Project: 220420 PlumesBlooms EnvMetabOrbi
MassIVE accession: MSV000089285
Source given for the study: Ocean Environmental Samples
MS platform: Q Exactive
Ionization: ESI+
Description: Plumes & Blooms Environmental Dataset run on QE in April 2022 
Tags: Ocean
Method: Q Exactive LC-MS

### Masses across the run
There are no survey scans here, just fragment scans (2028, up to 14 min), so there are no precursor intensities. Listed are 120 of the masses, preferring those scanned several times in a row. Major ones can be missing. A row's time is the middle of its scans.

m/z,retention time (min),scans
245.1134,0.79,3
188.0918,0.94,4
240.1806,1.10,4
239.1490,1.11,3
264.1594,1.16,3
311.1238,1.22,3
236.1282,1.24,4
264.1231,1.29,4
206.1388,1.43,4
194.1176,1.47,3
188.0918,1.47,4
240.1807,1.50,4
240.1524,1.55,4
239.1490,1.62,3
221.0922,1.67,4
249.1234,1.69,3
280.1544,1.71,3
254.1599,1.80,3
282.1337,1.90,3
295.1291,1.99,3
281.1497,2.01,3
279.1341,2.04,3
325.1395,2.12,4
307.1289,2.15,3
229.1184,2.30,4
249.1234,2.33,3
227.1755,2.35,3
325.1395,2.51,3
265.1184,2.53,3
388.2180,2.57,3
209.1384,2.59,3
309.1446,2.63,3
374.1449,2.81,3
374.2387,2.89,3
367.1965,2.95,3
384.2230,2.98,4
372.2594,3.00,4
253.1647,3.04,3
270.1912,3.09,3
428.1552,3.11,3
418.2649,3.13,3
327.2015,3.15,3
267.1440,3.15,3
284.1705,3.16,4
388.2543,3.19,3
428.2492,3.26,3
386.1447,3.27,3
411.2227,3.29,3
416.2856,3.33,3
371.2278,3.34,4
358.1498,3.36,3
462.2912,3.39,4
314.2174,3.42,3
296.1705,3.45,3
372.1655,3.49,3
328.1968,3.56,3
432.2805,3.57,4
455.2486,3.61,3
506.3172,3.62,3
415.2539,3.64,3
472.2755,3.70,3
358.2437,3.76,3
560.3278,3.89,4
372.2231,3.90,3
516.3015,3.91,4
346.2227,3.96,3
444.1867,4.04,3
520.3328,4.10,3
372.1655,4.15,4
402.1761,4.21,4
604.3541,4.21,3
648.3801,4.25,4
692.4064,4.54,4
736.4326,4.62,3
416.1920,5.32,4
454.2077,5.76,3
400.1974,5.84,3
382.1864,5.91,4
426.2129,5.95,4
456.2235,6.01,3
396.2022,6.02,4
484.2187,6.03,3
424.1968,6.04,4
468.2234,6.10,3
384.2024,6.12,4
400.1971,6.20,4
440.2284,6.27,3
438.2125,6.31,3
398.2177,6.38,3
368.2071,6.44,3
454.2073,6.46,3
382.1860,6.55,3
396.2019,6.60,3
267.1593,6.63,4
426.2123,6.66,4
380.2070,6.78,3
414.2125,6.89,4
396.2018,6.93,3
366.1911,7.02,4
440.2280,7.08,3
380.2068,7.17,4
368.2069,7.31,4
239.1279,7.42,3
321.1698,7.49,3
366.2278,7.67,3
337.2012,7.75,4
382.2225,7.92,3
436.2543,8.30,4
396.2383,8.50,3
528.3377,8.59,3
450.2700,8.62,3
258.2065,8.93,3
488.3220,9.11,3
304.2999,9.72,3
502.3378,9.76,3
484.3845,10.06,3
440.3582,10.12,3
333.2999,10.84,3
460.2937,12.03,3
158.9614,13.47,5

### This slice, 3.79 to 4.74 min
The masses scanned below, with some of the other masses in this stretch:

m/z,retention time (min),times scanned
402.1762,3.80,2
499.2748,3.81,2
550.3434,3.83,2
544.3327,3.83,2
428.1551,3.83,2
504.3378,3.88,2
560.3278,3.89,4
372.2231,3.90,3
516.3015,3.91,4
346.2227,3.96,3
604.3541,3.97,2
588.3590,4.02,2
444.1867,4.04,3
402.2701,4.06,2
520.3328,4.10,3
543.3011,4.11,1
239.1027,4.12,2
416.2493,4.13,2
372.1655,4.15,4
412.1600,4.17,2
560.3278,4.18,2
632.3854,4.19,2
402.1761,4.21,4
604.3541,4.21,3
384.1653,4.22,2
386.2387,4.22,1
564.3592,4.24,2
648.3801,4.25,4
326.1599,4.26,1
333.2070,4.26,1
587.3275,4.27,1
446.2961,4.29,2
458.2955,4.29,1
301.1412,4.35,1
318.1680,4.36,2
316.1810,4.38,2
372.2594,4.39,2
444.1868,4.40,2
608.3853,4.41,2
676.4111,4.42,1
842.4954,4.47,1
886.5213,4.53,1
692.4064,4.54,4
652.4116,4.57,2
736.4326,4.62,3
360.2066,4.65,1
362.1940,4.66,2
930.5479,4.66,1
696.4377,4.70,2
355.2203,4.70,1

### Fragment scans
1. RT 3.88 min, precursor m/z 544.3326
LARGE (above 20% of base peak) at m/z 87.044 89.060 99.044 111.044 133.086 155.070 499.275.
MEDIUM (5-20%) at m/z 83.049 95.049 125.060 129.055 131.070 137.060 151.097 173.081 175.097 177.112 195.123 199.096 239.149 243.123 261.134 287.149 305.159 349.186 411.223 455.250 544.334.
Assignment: Ion formula probably C24H50NO12+.
Fragment ions: m/z 544.334 C24H50NO12+ (precursor); m/z 499.275 C22H43O12+ (loss of C2H7N); m/z 455.250 C20H39O11+ (loss of C4H11NO); m/z 411.223 C18H35O10+ (loss of C6H15NO2); m/z 287.149 C14H23O6+; m/z 261.134 C12H21O6+; m/z 243.123 C12H19O5+; m/z 239.149 C10H23O6+; m/z 199.096 C10H15O4+; m/z 195.123 C8H19O5+; m/z 177.112 C8H17O4+; m/z 175.097 C8H15O4+; m/z 173.081 C8H13O4+; m/z 155.070 C8H11O3+; m/z 151.097 C6H15O4+; m/z 137.060 C8H9O2+; m/z 133.086 C6H13O3+; m/z 131.070 C6H11O3+; m/z 129.055 C6H9O3+; m/z 125.060 C7H9O2+; m/z 111.044 C6H7O2+; m/z 99.044 C5H7O2+; m/z 95.049 C6H7O+; m/z 89.060 C4H9O2+; m/z 87.044 C4H7O2+; m/z 83.049 C5H7O+

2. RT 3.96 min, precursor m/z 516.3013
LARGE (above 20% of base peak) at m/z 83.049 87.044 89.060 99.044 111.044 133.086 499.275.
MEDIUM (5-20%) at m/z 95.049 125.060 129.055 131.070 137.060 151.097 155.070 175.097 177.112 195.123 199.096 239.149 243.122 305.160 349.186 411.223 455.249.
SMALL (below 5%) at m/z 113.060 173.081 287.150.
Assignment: Ion formula probably C22H46NO12+.
Fragment ions: m/z 499.275 C22H43O12+ (loss of NH3); m/z 455.249 C20H39O11+ (loss of C2H7NO); m/z 411.223 C18H35O10+ (loss of C4H11NO2); m/z 243.122 C12H19O5+; m/z 239.149 C10H23O6+; m/z 199.096 C10H15O4+; m/z 195.123 C8H19O5+; m/z 177.112 C8H17O4+; m/z 175.097 C8H15O4+; m/z 173.081 C8H13O4+; m/z 155.070 C8H11O3+; m/z 151.097 C6H15O4+; m/z 137.060 C8H9O2+; m/z 133.086 C6H13O3+; m/z 131.070 C6H11O3+; m/z 129.055 C6H9O3+; m/z 125.060 C7H9O2+; m/z 113.060 C6H9O2+; m/z 111.044 C6H7O2+; m/z 99.044 C5H7O2+; m/z 95.049 C6H7O+; m/z 89.060 C4H9O2+; m/z 87.044 C4H7O2+; m/z 83.049 C5H7O+
Candidates for C22H42O12 [M+NH4]+, with the chance of each: OCCOCCOCCOCCOC1COC2C(OCCOCCOCCOCCO)COC12: 28%; O=C(CCCCC(=O)OCCOCCOCCOCCO)OCCOCCOCCOCCO: 6%; OCCOCCOCCOCCOCCOC1COC2C(OCCOCCOCCO)COC12 (in silico): 3%; something else: 63%

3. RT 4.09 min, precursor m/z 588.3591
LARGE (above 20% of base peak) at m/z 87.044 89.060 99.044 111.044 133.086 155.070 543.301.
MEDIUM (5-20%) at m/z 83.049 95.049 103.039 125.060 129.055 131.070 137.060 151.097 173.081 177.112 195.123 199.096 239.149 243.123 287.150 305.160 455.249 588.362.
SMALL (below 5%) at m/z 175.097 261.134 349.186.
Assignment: Likely formula C26H50O13 ([M+NH4]+, ion C26H54NO13+).
Fragment ions: m/z 588.362 C26H54NO13+ (precursor); m/z 543.301 C24H47O13+ (loss of C2H7N); m/z 455.249 C20H39O11+ (loss of C6H15NO2); m/z 305.160 C14H25O7+; m/z 287.150 C14H23O6+; m/z 261.134 C12H21O6+; m/z 243.123 C12H19O5+; m/z 239.149 C10H23O6+; m/z 199.096 C10H15O4+; m/z 195.123 C8H19O5+; m/z 177.112 C8H17O4+; m/z 175.097 C8H15O4+; m/z 173.081 C8H13O4+; m/z 155.070 C8H11O3+; m/z 151.097 C6H15O4+; m/z 137.060 C8H9O2+; m/z 133.086 C6H13O3+; m/z 131.070 C6H11O3+; m/z 129.055 C6H9O3+; m/z 125.060 C7H9O2+; m/z 111.044 C6H7O2+; m/z 103.039 C4H7O3+; m/z 99.044 C5H7O2+; m/z 95.049 C6H7O+; m/z 89.060 C4H9O2+; m/z 87.044 C4H7O2+; m/z 83.049 C5H7O+

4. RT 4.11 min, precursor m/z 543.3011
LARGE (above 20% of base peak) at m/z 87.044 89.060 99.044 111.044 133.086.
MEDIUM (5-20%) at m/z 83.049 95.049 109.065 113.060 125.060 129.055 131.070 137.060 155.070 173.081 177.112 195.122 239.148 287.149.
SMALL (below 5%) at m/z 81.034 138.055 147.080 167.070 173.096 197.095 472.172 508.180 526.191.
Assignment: Likely formula C24H46O13 ([M+H]+, ion C24H47O13+).
Fragment ions: m/z 287.149 C14H23O6+; m/z 197.095 C14H13O+; m/z 195.122 C8H19O5+; m/z 177.112 C8H17O4+; m/z 173.096 C12H13O+; m/z 173.081 C8H13O4+; m/z 167.070 C9H11O3+; m/z 155.070 C8H11O3+; m/z 147.080 C10H11O+; m/z 137.060 C8H9O2+; m/z 133.086 C6H13O3+; m/z 131.070 C6H11O3+; m/z 129.055 C6H9O3+; m/z 125.060 C7H9O2+; m/z 113.060 C6H9O2+; m/z 111.044 C6H7O2+; m/z 109.065 C7H9O+; m/z 99.044 C5H7O2+; m/z 95.049 C6H7O+; m/z 89.060 C4H9O2+; m/z 87.044 C4H7O2+; m/z 83.049 C5H7O+; m/z 81.034 C5H5O+
Candidates for C24H46O13 [M+H]+, with the chance of each: OCCOCCOCCOCCOCCOC1COC2C(OCCOCCOCCOCCO)COC12 (in silico): 9%; O=C(O)CCCCC(=O)OCCOCCOCCOCCOCCOCCOCCOCCOCCO: 4%; something else: 87%

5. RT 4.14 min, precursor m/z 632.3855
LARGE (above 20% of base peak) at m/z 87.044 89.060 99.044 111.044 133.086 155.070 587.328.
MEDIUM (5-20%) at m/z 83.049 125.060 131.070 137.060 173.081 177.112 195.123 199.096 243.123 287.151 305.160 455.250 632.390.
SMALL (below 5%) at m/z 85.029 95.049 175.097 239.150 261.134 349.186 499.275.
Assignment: Ion formula probably C28H58NO14+.
Fragment ions: m/z 632.390 C28H58NO14+ (precursor); m/z 587.328 C26H51O14+ (loss of C2H7N); m/z 499.275 C22H43O12+ (loss of C6H15NO2); m/z 455.250 C20H39O11+ (loss of C8H19NO3); m/z 305.160 C14H25O7+; m/z 261.134 C12H21O6+; m/z 243.123 C12H19O5+; m/z 239.150 C10H23O6+; m/z 199.096 C10H15O4+; m/z 195.123 C8H19O5+; m/z 177.112 C8H17O4+; m/z 175.097 C8H15O4+; m/z 173.081 C8H13O4+; m/z 155.070 C8H11O3+; m/z 137.060 C8H9O2+; m/z 133.086 C6H13O3+; m/z 131.070 C6H11O3+; m/z 125.060 C7H9O2+; m/z 111.044 C6H7O2+; m/z 99.044 C5H7O2+; m/z 95.049 C6H7O+; m/z 89.060 C4H9O2+; m/z 87.044 C4H7O2+; m/z 85.029 C4H5O2+; m/z 83.049 C5H7O+

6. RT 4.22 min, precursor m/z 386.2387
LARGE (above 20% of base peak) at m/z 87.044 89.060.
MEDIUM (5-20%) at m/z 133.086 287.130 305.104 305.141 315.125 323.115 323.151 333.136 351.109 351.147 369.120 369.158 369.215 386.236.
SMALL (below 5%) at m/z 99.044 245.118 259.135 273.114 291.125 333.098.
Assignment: Likely formula C16H32O9 ([M+NH4]+, ion C16H36NO9+).
Fragment ions: m/z 386.236 C16H36NO9+ (precursor); m/z 133.086 C6H13O3+; m/z 99.044 C5H7O2+; m/z 89.060 C4H9O2+; m/z 87.044 C4H7O2+

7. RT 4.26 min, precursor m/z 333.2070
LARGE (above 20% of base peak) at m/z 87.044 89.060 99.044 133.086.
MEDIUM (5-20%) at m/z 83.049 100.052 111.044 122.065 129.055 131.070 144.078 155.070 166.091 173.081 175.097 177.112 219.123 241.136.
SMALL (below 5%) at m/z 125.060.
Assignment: Small ions: 173.081 C8H13O4+, 155.070 C8H11O3+, 133.086 C6H13O3+, 131.070 C6H11O3+, 129.055 C6H9O3+, 111.044 C6H7O2+, 99.044 C5H7O2+, 89.060 C4H9O2+, 87.044 C4H7O2+, 83.049 C5H7O+. Often a marker: 133.086 (polyethylene glycol unit), 89.060 (polyethylene glycol unit); isomers are possible. Tentative formulas, best first: C20H29O4+, score 0.13. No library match. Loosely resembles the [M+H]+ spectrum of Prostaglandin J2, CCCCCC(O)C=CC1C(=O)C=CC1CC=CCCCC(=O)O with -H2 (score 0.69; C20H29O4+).

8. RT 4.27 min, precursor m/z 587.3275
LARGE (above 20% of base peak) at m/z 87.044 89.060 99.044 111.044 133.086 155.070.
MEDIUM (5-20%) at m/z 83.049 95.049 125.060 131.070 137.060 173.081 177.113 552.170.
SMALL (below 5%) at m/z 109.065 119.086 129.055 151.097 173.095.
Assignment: Likely formula C26H50O14 ([M+H]+, ion C26H51O14+).
Fragment ions: m/z 177.113 C8H17O4+; m/z 173.081 C8H13O4+; m/z 155.070 C8H11O3+; m/z 151.097 C6H15O4+; m/z 137.060 C8H9O2+; m/z 133.086 C6H13O3+; m/z 131.070 C6H11O3+; m/z 129.055 C6H9O3+; m/z 125.060 C7H9O2+; m/z 119.086 C9H11+; m/z 111.044 C6H7O2+; m/z 109.065 C7H9O+; m/z 99.044 C5H7O2+; m/z 95.049 C6H7O+; m/z 89.060 C4H9O2+; m/z 87.044 C4H7O2+; m/z 83.049 C5H7O+
Candidates for C26H50O14 [M+H]+, with the chance of each: OCCOCCOCCOCCOCCOC1COC2C(OCCOCCOCCOCCOCCO)COC12 (in silico): 9%; O=C(CCCCC(=O)OCCOCCOCCOCCOCCO)OCCOCCOCCOCCOCCO (in silico): 4%; something else: 87%

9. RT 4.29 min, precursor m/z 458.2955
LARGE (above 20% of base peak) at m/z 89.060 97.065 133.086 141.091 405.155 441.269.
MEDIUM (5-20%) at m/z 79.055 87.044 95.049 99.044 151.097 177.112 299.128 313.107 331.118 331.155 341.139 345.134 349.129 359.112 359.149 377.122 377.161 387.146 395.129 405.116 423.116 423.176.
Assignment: Ion formula probably C20H44NO10+. The call may need more than this one scan.
Fragment ions: m/z 441.269 C20H41O10+ (loss of NH3); m/z 177.112 C8H17O4+; m/z 151.097 C6H15O4+; m/z 141.091 C8H13O2+; m/z 133.086 C6H13O3+; m/z 99.044 C5H7O2+; m/z 97.065 C6H9O+; m/z 95.049 C6H7O+; m/z 89.060 C4H9O2+; m/z 87.044 C4H7O2+; m/z 79.055 C6H7+

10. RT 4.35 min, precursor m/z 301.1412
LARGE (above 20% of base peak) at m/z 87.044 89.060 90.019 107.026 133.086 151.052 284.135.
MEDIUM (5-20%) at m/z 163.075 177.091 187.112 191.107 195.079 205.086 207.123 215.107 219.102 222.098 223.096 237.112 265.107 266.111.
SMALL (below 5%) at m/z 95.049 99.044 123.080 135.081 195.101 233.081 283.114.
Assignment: Ion formula probably C12H26ClO6+. Another ion of the same compound would help confirm this.
Fragment ions: m/z 207.123 C9H19O5+ (loss of C3H7ClO); m/z 195.079 C8H16ClO3+ (loss of C4H10O3); m/z 151.052 C6H12ClO2+ (loss of C6H14O4); m/z 135.081 C9H11O+; m/z 133.086 C6H13O3+ (loss of C6H13ClO3); m/z 123.080 C8H11O+; m/z 107.026 C4H8ClO+ (loss of C8H18O5); m/z 99.044 C5H7O2+; m/z 95.049 C6H7O+; m/z 89.060 C4H9O2+; m/z 87.044 C4H7O2+

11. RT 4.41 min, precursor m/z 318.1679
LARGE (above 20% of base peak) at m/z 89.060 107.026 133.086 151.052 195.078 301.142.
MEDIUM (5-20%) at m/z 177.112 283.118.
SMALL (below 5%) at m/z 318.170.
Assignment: Tentatively OCCOCCOCCOCCOCCOCCCl (C12H25ClO6, [M+NH4]+).
Fragment ions: m/z 318.170 C12H29ClNO6+ (precursor); m/z 301.142 C12H26ClO6+ (loss of NH3); m/z 151.052 C6H12ClO2+; m/z 133.086 C6H13O3+; m/z 107.026 C4H8ClO+; m/z 89.060 C4H9O2+
Candidates for C12H25ClO6 [M+NH4]+, with the chance of each: OCCOCCOCCOCCOCCOCCCl: 56%; something else: 44%

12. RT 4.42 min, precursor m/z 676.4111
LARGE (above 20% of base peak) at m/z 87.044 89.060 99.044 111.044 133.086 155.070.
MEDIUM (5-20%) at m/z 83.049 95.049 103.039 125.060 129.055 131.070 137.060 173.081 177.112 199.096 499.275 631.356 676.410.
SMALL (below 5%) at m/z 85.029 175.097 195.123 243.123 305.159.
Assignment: Ion formula probably C30H62NO15+.
Fragment ions: m/z 676.410 C30H62NO15+ (precursor); m/z 631.356 C28H55O15+ (loss of C2H7N); m/z 499.275 C22H43O12+ (loss of C8H19NO3); m/z 305.159 C14H25O7+; m/z 243.123 C12H19O5+; m/z 199.096 C10H15O4+; m/z 195.123 C8H19O5+; m/z 177.112 C8H17O4+; m/z 175.097 C8H15O4+; m/z 173.081 C8H13O4+; m/z 155.070 C8H11O3+; m/z 137.060 C8H9O2+; m/z 133.086 C6H13O3+; m/z 131.070 C6H11O3+; m/z 129.055 C6H9O3+; m/z 125.060 C7H9O2+; m/z 111.044 C6H7O2+; m/z 103.039 C4H7O3+; m/z 99.044 C5H7O2+; m/z 95.049 C6H7O+; m/z 89.060 C4H9O2+; m/z 87.044 C4H7O2+; m/z 85.029 C4H5O2+; m/z 83.049 C5H7O+
Candidates for C30H58O15 [M+NH4]+, with the chance of each: CCOCCOCCOCCOCCOCCOC1COC2C(OCCOCCOCCOCCOCCOCCO)COC12 (in silico): 12%; something else: 88%

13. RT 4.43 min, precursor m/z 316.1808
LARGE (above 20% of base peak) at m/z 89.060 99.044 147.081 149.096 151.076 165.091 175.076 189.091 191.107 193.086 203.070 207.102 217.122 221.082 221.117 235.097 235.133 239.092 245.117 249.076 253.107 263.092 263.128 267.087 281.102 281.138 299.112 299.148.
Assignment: Small ions: 151.076 C9H11O2+, 149.096 C10H13O+, 99.044 C5H7O2+, 89.060 C4H9O2+. Often a marker: 89.060 (polyethylene glycol unit); isomers are possible. Formula: undetermined. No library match.

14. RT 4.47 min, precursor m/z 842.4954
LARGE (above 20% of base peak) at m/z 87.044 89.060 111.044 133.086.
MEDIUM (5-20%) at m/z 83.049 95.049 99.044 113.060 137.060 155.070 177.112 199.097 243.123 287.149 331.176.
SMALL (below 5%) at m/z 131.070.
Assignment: Ion formula probably C36H76NO20+. Another ion of the same compound would help confirm this.
Fragment ions: m/z 331.176 C16H27O7+; m/z 287.149 C14H23O6+; m/z 243.123 C12H19O5+; m/z 199.097 C10H15O4+; m/z 177.112 C8H17O4+; m/z 155.070 C8H11O3+; m/z 137.060 C8H9O2+; m/z 133.086 C6H13O3+; m/z 131.070 C6H11O3+; m/z 113.060 C6H9O2+; m/z 111.044 C6H7O2+; m/z 99.044 C5H7O2+; m/z 95.049 C6H7O+; m/z 89.060 C4H9O2+; m/z 87.044 C4H7O2+; m/z 83.049 C5H7O+

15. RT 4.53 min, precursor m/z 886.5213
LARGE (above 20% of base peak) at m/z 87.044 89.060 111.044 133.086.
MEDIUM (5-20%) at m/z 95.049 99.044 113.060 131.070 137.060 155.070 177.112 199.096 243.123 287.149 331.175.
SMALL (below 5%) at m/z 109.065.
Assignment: Small ions: 155.070 C8H11O3+, 137.060 C8H9O2+, 133.086 C6H13O3+, 131.070 C6H11O3+, 113.060 C6H9O2+, 111.044 C6H7O2+, 99.044 C5H7O2+, 95.049 C6H7O+, 89.060 C4H9O2+, 87.044 C4H7O2+. Often a marker: 133.086 (polyethylene glycol unit), 89.060 (polyethylene glycol unit); isomers are possible. Formula: undetermined. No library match.

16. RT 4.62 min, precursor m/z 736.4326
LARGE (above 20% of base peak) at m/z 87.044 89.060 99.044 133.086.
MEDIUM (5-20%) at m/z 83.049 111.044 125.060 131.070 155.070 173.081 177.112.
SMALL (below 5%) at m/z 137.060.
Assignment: Likely formula C32H62O17 ([M+NH4]+, ion C32H66NO17+).
Fragment ions: m/z 177.112 C8H17O4+; m/z 173.081 C8H13O4+; m/z 155.070 C8H11O3+; m/z 137.060 C8H9O2+; m/z 133.086 C6H13O3+; m/z 131.070 C6H11O3+; m/z 125.060 C7H9O2+; m/z 111.044 C6H7O2+; m/z 99.044 C5H7O2+; m/z 89.060 C4H9O2+; m/z 87.044 C4H7O2+; m/z 83.049 C5H7O+
Candidates for C32H62O17 [M+NH4]+, with the chance of each: OCCOCCOCCOCCOCCOCCOCCOC1COC2C(OCCOCCOCCOCCOCCOCCO)COC12 (in silico): 12%; something else: 88%

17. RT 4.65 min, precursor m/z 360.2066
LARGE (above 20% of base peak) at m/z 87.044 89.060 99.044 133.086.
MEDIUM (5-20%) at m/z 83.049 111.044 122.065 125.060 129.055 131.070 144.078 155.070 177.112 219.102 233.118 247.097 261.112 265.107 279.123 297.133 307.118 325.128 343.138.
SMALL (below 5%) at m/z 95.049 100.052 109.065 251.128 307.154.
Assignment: Small ions: 155.070 C8H11O3+, 133.086 C6H13O3+, 131.070 C6H11O3+, 129.055 C6H9O3+, 125.060 C7H9O2+, 111.044 C6H7O2+, 99.044 C5H7O2+, 89.060 C4H9O2+, 87.044 C4H7O2+, 83.049 C5H7O+. Often a marker: 133.086 (polyethylene glycol unit), 89.060 (polyethylene glycol unit); isomers are possible. Formula: undetermined. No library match.

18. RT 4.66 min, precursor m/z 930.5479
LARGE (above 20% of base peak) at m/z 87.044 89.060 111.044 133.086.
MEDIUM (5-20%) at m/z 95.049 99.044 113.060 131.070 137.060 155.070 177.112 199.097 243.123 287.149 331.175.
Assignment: Likely formula C20H40O11 ([2M+NH4]+, ion C40H84NO22+). Likely class: Organooxygen compounds. Another ion of the same compound would help confirm this.
Fragment ions: m/z 331.175 C16H27O7+; m/z 287.149 C14H23O6+; m/z 243.123 C12H19O5+; m/z 199.097 C10H15O4+; m/z 177.112 C8H17O4+; m/z 155.070 C8H11O3+; m/z 137.060 C8H9O2+; m/z 133.086 C6H13O3+; m/z 131.070 C6H11O3+; m/z 113.060 C6H9O2+; m/z 111.044 C6H7O2+; m/z 99.044 C5H7O2+; m/z 95.049 C6H7O+; m/z 89.060 C4H9O2+; m/z 87.044 C4H7O2+

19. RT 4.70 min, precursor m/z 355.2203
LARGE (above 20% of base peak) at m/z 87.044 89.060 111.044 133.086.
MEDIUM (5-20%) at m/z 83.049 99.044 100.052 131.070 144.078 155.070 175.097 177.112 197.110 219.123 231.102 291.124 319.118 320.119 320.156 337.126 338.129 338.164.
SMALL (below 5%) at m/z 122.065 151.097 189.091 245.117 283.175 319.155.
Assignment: Small ions: 155.070 C8H11O3+, 133.086 C6H13O3+, 131.070 C6H11O3+, 111.044 C6H7O2+, 99.044 C5H7O2+, 89.060 C4H9O2+, 87.044 C4H7O2+, 83.049 C5H7O+. Often a marker: 133.086 (polyethylene glycol unit), 89.060 (polyethylene glycol unit); isomers are possible. Formula: undetermined. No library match.

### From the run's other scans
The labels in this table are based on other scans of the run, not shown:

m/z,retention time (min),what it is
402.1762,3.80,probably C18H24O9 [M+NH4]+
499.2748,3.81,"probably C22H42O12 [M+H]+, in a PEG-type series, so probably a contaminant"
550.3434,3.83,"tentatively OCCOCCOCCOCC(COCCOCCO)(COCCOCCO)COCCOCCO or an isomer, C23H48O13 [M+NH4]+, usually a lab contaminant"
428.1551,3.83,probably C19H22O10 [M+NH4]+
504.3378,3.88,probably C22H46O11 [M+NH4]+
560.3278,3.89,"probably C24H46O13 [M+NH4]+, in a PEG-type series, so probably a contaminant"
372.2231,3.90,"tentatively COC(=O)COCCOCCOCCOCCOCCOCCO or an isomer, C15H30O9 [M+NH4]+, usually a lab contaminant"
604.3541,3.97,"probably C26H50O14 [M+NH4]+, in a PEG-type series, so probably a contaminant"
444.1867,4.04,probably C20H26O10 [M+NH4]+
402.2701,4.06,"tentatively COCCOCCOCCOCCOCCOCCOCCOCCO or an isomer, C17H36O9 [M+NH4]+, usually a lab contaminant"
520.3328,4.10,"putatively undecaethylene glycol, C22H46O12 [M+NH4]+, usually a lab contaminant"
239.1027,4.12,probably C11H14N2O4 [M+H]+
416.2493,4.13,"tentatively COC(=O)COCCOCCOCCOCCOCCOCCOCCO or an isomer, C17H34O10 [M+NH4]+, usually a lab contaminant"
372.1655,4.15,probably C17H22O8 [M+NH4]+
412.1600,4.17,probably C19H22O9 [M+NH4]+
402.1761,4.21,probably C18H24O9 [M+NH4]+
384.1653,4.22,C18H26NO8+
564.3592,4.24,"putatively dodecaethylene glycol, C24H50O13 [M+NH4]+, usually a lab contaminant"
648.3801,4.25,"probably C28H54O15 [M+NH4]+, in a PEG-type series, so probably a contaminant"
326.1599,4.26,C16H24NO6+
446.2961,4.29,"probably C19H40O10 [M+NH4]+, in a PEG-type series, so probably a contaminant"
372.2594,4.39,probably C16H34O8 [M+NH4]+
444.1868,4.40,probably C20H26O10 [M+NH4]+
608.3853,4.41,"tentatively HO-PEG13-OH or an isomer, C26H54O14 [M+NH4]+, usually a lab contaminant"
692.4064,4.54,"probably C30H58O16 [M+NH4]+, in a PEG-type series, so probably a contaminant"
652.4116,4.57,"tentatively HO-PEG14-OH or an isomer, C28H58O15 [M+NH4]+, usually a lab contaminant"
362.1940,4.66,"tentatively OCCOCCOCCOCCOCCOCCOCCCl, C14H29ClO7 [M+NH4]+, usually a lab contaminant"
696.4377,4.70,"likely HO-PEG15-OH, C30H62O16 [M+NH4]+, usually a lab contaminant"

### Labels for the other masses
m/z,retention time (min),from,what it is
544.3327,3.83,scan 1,"tentatively C24H50NO12+, in a PEG-type series, so probably a contaminant"
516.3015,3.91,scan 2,"tentatively C22H46NO12+, in a PEG-type series, so probably a contaminant"
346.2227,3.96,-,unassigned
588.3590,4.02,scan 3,"probably C26H50O13 [M+NH4]+, in a PEG-type series, so probably a contaminant"
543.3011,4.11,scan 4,"probably C24H46O13 [M+H]+, in a PEG-type series, so probably a contaminant"
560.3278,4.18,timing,"probably [M+NH4]+ of the molecule that gives 543.3011 (C24H46O13), in a PEG-type series, so probably a contaminant"
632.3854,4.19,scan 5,"tentatively C28H58NO14+, in a PEG-type series, so probably a contaminant"
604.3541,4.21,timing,"probably [M+NH4]+ of the molecule that gives 587.3275 (C26H50O14), in a PEG-type series, so probably a contaminant"
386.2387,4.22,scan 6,probably C16H32O9 [M+NH4]+
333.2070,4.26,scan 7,unassigned
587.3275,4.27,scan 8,"probably C26H50O14 [M+H]+, in a PEG-type series, so probably a contaminant"
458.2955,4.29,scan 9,tentatively C20H44NO10+
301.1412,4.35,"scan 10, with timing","probably [M+H]+ of the molecule that gives 318.1680 (tentatively OCCOCCOCCOCCOCCOCCCl), usually a lab contaminant"
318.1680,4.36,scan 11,"tentatively OCCOCCOCCOCCOCCOCCCl, C12H25ClO6 [M+NH4]+, usually a lab contaminant"
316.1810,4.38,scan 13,unassigned
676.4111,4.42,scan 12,"tentatively C30H62NO15+, in a PEG-type series, so probably a contaminant"
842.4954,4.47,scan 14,"tentatively C36H76NO20+, in a PEG-type series, so probably a contaminant"
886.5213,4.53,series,"likely a PEG-type polymer or detergent, in a series with steps of C2H4O"
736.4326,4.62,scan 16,"probably C32H62O17 [M+NH4]+, in a PEG-type series, so probably a contaminant"
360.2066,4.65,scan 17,unassigned
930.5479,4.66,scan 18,"probably C20H40O11 [2M+NH4]+, in a PEG-type series, so probably a contaminant"
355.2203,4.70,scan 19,unassigned

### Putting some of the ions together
- At 4.11 min, 2 masses probably come from one molecule, C24H46O13, in a PEG-type series, so probably a contaminant: 543.3011 [M+H]+ and 560.3278 [M+NH4]+.
- At 4.27 min, 2 masses probably come from one molecule, C26H50O14, in a PEG-type series, so probably a contaminant: 587.3275 [M+H]+ and 604.3541 [M+NH4]+.
- At 4.36 min, 2 masses probably come from one molecule, tentatively OCCOCCOCCOCCOCCOCCCl (C12H25ClO6), usually a lab contaminant: 318.1680 [M+NH4]+ and 301.1412 [M+H]+.